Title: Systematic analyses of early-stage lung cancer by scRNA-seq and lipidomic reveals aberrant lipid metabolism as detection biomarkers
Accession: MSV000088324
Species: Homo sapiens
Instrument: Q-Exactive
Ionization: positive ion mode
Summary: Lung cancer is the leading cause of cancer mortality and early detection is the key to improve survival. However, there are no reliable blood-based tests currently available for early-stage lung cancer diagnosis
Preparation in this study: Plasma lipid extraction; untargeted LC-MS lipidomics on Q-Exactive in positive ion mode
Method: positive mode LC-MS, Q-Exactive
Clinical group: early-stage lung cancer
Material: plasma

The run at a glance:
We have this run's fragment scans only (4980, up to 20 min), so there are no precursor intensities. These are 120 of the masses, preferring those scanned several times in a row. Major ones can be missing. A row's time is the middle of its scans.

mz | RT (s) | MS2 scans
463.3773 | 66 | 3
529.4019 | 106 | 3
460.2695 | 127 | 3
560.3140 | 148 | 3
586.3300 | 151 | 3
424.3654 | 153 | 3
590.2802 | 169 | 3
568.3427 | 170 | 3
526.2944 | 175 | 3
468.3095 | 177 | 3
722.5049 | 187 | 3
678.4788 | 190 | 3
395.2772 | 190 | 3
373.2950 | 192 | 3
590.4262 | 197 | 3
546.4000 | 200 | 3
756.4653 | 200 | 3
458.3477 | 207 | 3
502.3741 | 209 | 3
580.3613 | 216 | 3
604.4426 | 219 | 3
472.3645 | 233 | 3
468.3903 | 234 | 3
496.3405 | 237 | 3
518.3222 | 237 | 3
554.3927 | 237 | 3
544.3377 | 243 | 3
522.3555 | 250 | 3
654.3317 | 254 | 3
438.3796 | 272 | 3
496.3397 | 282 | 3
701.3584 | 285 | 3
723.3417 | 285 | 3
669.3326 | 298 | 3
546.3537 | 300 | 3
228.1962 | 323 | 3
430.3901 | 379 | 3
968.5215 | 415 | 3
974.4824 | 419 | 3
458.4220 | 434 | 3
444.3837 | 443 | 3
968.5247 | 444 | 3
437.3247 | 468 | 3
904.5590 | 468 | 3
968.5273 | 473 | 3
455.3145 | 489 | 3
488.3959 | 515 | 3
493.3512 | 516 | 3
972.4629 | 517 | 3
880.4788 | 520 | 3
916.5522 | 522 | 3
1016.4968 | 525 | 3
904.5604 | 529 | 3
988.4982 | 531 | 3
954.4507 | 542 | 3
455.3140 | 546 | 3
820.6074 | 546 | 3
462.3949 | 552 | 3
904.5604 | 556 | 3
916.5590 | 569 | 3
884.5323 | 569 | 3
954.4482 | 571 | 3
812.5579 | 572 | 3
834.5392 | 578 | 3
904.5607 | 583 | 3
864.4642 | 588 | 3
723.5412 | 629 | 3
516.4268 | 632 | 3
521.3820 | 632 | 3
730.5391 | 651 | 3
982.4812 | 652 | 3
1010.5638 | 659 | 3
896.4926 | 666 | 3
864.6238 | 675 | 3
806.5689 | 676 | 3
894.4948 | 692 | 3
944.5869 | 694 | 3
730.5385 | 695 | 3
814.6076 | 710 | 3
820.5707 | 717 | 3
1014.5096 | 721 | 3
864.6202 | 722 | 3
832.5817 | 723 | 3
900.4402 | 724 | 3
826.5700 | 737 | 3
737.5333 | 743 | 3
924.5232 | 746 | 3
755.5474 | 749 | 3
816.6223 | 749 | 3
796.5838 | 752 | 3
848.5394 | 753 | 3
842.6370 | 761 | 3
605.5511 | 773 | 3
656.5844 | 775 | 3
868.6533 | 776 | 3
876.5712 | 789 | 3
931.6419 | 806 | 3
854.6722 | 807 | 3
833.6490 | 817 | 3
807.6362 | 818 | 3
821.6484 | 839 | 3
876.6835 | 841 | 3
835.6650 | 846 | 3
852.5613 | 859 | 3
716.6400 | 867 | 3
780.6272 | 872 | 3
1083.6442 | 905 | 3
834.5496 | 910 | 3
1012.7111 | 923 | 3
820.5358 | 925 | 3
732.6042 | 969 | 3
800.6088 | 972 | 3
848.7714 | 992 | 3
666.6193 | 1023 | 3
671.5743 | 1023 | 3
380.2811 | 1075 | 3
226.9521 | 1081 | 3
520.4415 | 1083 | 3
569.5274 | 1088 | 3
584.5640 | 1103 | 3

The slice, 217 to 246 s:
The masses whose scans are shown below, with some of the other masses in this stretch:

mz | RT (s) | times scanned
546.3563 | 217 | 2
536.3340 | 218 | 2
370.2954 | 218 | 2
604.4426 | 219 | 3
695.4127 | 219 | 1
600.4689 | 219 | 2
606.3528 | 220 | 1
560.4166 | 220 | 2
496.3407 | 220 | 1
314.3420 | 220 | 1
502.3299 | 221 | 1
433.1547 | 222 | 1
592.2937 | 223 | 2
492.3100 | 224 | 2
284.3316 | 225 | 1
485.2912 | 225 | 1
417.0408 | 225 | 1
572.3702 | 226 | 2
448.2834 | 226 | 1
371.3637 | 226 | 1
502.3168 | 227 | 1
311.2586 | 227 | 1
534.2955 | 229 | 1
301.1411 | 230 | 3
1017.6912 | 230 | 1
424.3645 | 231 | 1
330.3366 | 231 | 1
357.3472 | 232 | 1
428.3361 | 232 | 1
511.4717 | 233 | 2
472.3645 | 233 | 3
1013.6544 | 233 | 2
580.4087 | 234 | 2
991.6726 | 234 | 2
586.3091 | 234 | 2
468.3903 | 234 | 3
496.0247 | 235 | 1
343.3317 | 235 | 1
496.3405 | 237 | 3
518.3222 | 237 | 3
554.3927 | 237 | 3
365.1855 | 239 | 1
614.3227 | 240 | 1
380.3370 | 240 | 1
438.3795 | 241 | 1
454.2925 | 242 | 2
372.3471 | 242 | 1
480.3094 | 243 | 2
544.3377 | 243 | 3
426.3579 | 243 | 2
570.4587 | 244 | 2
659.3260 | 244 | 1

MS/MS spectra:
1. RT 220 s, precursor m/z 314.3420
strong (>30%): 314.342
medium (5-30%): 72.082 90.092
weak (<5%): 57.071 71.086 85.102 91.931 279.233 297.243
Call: Assigned ions: 90.092 C4H12NO+, 72.082 C4H10N+, 57.071 C4H9+. Likely hexadecyl-(2-hydroxyethyl)-dimethylazanium, CCCCCCCCCCCCCCCC[N+](C)(C)CCO or a close isomer (C20H44NO, [M]+). (p = 0.73) Class: Organonitrogen compounds.

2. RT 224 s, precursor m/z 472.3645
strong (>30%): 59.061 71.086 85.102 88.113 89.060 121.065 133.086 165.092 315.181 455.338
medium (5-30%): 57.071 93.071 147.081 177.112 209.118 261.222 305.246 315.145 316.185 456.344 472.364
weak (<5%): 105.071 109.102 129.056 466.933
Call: Best ion formula, uncertain: C26H50NO6+. (p = 0.74)

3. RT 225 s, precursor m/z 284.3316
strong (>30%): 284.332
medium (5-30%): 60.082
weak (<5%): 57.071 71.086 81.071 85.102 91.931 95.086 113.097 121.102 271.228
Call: Tentatively cetrimonium, CCCCCCCCCCCCCCCC[N+](C)(C)C or a related isomer (C19H42N, [M]+). (p = 0.55)

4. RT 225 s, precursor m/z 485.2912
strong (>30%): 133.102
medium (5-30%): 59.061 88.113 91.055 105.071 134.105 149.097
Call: Likely CCCc1ccc(C2OC(C(O)CO)C3OC(c4ccc(CCC)cc4)OC(CCC)C3O2)cc1 (C29H40O6, [M+H]+). (p = 0.76). Class: Benzene and substituted derivatives.
Candidates for C29H40O6 [M+H]+, with the chance of each: 76% CCCc1ccc(C2OC(C(O)CO)C3OC(c4ccc(CCC)cc4)OC(CCC)C3O2)cc1 | 24% something else

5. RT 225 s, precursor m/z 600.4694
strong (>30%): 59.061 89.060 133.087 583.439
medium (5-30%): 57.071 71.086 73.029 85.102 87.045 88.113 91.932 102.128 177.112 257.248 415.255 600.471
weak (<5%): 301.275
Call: Peaks explained: 133.087 C6H13O3+, 89.060 C4H9O2+, 71.086 C5H11+. Likely Polidocanol, CCCCCCCCCCCCOCCOCCOCCOCCOCCOCCOCCOCCOCCO or a close isomer (C30H62O10, [M+NH4]+). (p = 0.80) Class: Organooxygen compounds.

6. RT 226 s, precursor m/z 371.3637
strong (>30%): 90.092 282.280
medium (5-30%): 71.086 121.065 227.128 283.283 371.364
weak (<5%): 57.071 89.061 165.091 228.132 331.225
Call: Likely formula C22H47N2O2 ([M]+, ion C22H47N2O2+). (p = 0.88).
Candidates for C22H47N2O2 [M]+, with the chance of each: 24% CCCCCCCCCCCCCCC(=O)NCCC[N+](C)(C)CCO | 15% CCCCCCCCCCCCCCCC(=O)NCC[N+](C)(C)CCO (in silico) | 61% something else

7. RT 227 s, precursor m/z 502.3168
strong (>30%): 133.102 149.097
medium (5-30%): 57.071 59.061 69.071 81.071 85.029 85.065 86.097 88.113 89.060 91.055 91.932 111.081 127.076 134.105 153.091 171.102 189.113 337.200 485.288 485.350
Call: Appears at about the same time as scan 4, and the two masses fit one molecule, C29H40O6, as [M+H]+ there and [M+NH4]+ here. Assigned product ions: 189.113 C9H17O4+, 149.097 C10H13O+, 133.102 C10H13+. Likely CCCc1ccc(C2OC(C(O)CO)C3OC(c4ccc(CCC)cc4)OC(CCC)C3O2)cc1 (C29H40O6, [M+NH4]+). (p = 0.78). Class: Benzene and substituted derivatives.
Candidates for C29H40O6 [M+NH4]+, with the chance of each: 78% CCCc1ccc(C2OC(C(O)CO)C3OC(c4ccc(CCC)cc4)OC(CCC)C3O2)cc1 | 22% something else

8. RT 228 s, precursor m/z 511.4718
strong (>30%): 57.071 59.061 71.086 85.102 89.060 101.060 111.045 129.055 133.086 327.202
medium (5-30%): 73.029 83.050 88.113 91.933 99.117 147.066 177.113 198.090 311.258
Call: Assigned ions: 129.055 C6H9O3+, 85.102 C6H13+, 71.086 C5H11+, 57.071 C4H9+. Best ion formula, uncertain: C32H63O4+. (p = 0.83)

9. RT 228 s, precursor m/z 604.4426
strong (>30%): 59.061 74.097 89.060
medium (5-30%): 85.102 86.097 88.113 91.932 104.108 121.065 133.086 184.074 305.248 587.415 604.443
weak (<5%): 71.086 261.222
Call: Fragments: 587.415 C32H59O9+, 305.248 C20H33O2+, 121.065 C8H9O+, 85.102 C6H13+. Best ion formula, uncertain: C32H62NO9+. (p = 0.79)

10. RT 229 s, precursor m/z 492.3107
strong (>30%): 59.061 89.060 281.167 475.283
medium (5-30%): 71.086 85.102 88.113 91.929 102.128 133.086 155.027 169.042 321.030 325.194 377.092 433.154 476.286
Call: Fragment formulas: 475.283 C25H44ClO6+, 155.027 C8H8ClO+. Best ion formula, uncertain: C25H47ClNO6+. Much of the strong signal is not assigned to this ion.

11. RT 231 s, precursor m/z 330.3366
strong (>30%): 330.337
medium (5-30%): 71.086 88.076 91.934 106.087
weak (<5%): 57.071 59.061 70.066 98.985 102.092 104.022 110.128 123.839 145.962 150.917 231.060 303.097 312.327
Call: The ion is C20H44NO2+. (p = 1.00)

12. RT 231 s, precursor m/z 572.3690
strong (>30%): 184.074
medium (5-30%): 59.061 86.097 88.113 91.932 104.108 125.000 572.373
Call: Lipid: LPC 22:4 (C30H54NO7P, [M+H]+).

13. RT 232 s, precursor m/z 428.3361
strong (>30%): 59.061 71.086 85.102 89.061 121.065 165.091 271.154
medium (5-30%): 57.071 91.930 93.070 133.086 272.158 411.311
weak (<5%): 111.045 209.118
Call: Likely formula C24H42O5 ([M+NH4]+, ion C24H46NO5+). (p = 0.97)

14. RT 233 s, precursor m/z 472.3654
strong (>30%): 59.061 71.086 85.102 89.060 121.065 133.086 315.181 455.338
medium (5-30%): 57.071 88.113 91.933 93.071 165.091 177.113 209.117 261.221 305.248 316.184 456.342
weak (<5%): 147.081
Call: Likely formula C26H46O6 ([M+NH4]+, ion C26H50NO6+). (p = 0.74)

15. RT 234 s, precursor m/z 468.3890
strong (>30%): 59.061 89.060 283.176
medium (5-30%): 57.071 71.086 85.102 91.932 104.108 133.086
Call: Likely formula C24H50O7 ([M+NH4]+, ion C24H54NO7+). (p = 0.96).
Candidates for C24H50O7 [M+NH4]+, with the chance of each: 18% Hexaethylene glycol monododecyl ether, CCCCCCCCCCCCOCCOCCOCCOCCOCCOCCO | 5% CCCCCCCCCCC(C)OCCOCCOCCOCCOCCOCCO (in silico) | 4% CC(C)CC(C)CC(CC(C)C)OCCOCCOCCOCCOCCOCCO | 73% something else

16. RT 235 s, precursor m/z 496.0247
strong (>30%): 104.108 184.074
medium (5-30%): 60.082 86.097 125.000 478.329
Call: By mass alone: 104.108 C5H14NO+, 86.097 C5H12N+, 60.082 C3H10N+.

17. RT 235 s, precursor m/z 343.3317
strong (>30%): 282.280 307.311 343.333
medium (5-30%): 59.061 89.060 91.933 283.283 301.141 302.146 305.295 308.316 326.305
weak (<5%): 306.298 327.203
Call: Best ion formula, uncertain: C20H43N2O2+. (p = 0.83)

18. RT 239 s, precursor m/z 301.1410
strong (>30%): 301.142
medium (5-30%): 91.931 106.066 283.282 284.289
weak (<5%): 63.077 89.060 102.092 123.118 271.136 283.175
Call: By mass alone: 123.118 C9H15+, 106.066 C7H8N+, 89.060 C4H9O2+.

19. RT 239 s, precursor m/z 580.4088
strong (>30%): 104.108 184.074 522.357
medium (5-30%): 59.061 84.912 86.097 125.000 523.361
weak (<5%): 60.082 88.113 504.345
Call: Fragment formulas: 522.357 C26H53NO7P+, 504.345 C26H51NO6P+, 125.000 C2H6O4P+, 104.108 C5H14NO+, 86.097 C5H12N+, 59.061 C2H7N2+. Best ion formula, uncertain: C28H59N3O7P+. (p = 0.74)

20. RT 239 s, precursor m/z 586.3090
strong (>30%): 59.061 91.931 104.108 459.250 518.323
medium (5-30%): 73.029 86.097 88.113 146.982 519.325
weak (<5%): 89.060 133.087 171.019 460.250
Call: By mass alone: 104.108 C5H14NO+, 88.113 C5H14N+, 86.097 C5H12N+, 73.029 C3H5O2+, 59.061 C2H7N2+.

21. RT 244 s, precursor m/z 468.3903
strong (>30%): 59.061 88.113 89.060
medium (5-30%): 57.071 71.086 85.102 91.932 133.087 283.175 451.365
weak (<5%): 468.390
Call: Best ion formula, uncertain: C24H54NO7+. (p = 0.80)

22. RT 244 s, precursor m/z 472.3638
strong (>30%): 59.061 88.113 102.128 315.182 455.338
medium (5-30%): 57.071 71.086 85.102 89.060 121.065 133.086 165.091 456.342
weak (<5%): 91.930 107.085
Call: Best ion formula, uncertain: C26H50NO6+. A better scan would help confirm this. (p = 0.72)

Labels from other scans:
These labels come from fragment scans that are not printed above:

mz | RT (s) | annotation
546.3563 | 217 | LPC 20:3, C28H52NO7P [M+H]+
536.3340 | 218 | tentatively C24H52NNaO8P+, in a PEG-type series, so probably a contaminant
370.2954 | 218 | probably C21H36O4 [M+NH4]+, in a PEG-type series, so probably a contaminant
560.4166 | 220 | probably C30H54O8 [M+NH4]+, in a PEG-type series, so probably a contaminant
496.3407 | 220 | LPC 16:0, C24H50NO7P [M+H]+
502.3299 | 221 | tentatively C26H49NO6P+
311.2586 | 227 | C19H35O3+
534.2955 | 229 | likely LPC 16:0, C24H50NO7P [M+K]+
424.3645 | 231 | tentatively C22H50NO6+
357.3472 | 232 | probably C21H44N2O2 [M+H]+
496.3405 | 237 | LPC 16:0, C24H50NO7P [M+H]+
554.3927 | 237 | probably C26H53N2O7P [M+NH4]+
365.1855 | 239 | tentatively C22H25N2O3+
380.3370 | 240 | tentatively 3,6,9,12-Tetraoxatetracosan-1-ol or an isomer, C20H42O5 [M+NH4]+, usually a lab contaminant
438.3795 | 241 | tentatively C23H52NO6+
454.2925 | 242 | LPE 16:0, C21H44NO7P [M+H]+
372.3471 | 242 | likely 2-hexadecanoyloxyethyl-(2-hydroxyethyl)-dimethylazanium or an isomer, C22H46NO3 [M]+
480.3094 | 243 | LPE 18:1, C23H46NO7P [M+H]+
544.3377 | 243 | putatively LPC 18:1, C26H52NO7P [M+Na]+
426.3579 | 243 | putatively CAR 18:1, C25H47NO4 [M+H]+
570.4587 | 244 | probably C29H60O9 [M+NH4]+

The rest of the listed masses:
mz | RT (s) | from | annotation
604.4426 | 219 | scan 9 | tentatively C32H62NO9+, in a PEG-type series, so probably a contaminant
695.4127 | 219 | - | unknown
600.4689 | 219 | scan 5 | likely Polidocanol or an isomer, C30H62O10 [M+NH4]+, usually a lab contaminant
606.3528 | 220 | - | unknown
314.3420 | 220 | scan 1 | likely hexadecyl-(2-hydroxyethyl)-dimethylazanium or an isomer, C20H44NO [M]+, usually a lab contaminant
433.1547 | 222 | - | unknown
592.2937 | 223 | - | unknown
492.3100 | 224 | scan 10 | tentatively C25H47ClNO6+ (the spectrum may be mixed), in a PEG-type series, so probably a contaminant
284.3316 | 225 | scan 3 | tentatively cetrimonium or an isomer, C19H42N [M]+, usually a lab contaminant
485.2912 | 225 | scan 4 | likely CCCc1ccc(C2OC(C(O)CO)C3OC(c4ccc(CCC)cc4)OC(CCC)C3O2)cc1, C29H40O6 [M+H]+
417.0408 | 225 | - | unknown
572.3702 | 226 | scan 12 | LPC 22:4, C30H54NO7P [M+H]+
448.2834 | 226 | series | likely a PEG-type polymer or detergent, one of a series 44.026 Da apart in neutral mass
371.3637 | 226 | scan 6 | probably C22H47N2O2 [M]+
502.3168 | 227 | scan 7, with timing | probably [M+NH4]+ of the molecule that gives 485.2912 (C29H40O6)
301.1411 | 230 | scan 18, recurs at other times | unknown (perhaps background, or a peak's tail)
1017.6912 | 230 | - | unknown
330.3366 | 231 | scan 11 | C20H44NO2+
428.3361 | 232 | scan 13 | probably C24H42O5 [M+NH4]+
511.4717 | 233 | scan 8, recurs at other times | tentatively C32H63O4+ (perhaps background, or a peak's tail)
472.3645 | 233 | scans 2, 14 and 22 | probably C26H46O6 [M+NH4]+, in a PEG-type series, so probably a contaminant
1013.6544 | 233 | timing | probably [2M+Na]+ of the molecule that gives 496.3405 (LPC 16:0)
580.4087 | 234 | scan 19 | tentatively C28H59N3O7P+
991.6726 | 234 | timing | probably [2M+H]+ of the molecule that gives 496.3405 (LPC 16:0)
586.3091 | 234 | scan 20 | unknown
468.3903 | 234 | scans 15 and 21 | probably C24H50O7 [M+NH4]+
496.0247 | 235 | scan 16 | unknown
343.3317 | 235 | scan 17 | tentatively C20H43N2O2+
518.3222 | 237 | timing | probably [M+Na]+ of the molecule that gives 496.3405 (LPC 16:0)
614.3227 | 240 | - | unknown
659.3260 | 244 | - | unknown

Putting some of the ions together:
- At 225 s, 2 masses probably come from one molecule, likely CCCc1ccc(C2OC(C(O)CO)C3OC(c4ccc(CCC)cc4)OC(CCC)C3O2)cc1 (C29H40O6): 485.2912 [M+H]+ and 502.3168 [M+NH4]+.
- At 237 s, 4 masses probably come from one molecule, LPC 16:0 (C24H50NO7P): 496.3405 [M+H]+, 518.3222 [M+Na]+, 991.6726 [2M+H]+ and 1013.6544 [2M+Na]+.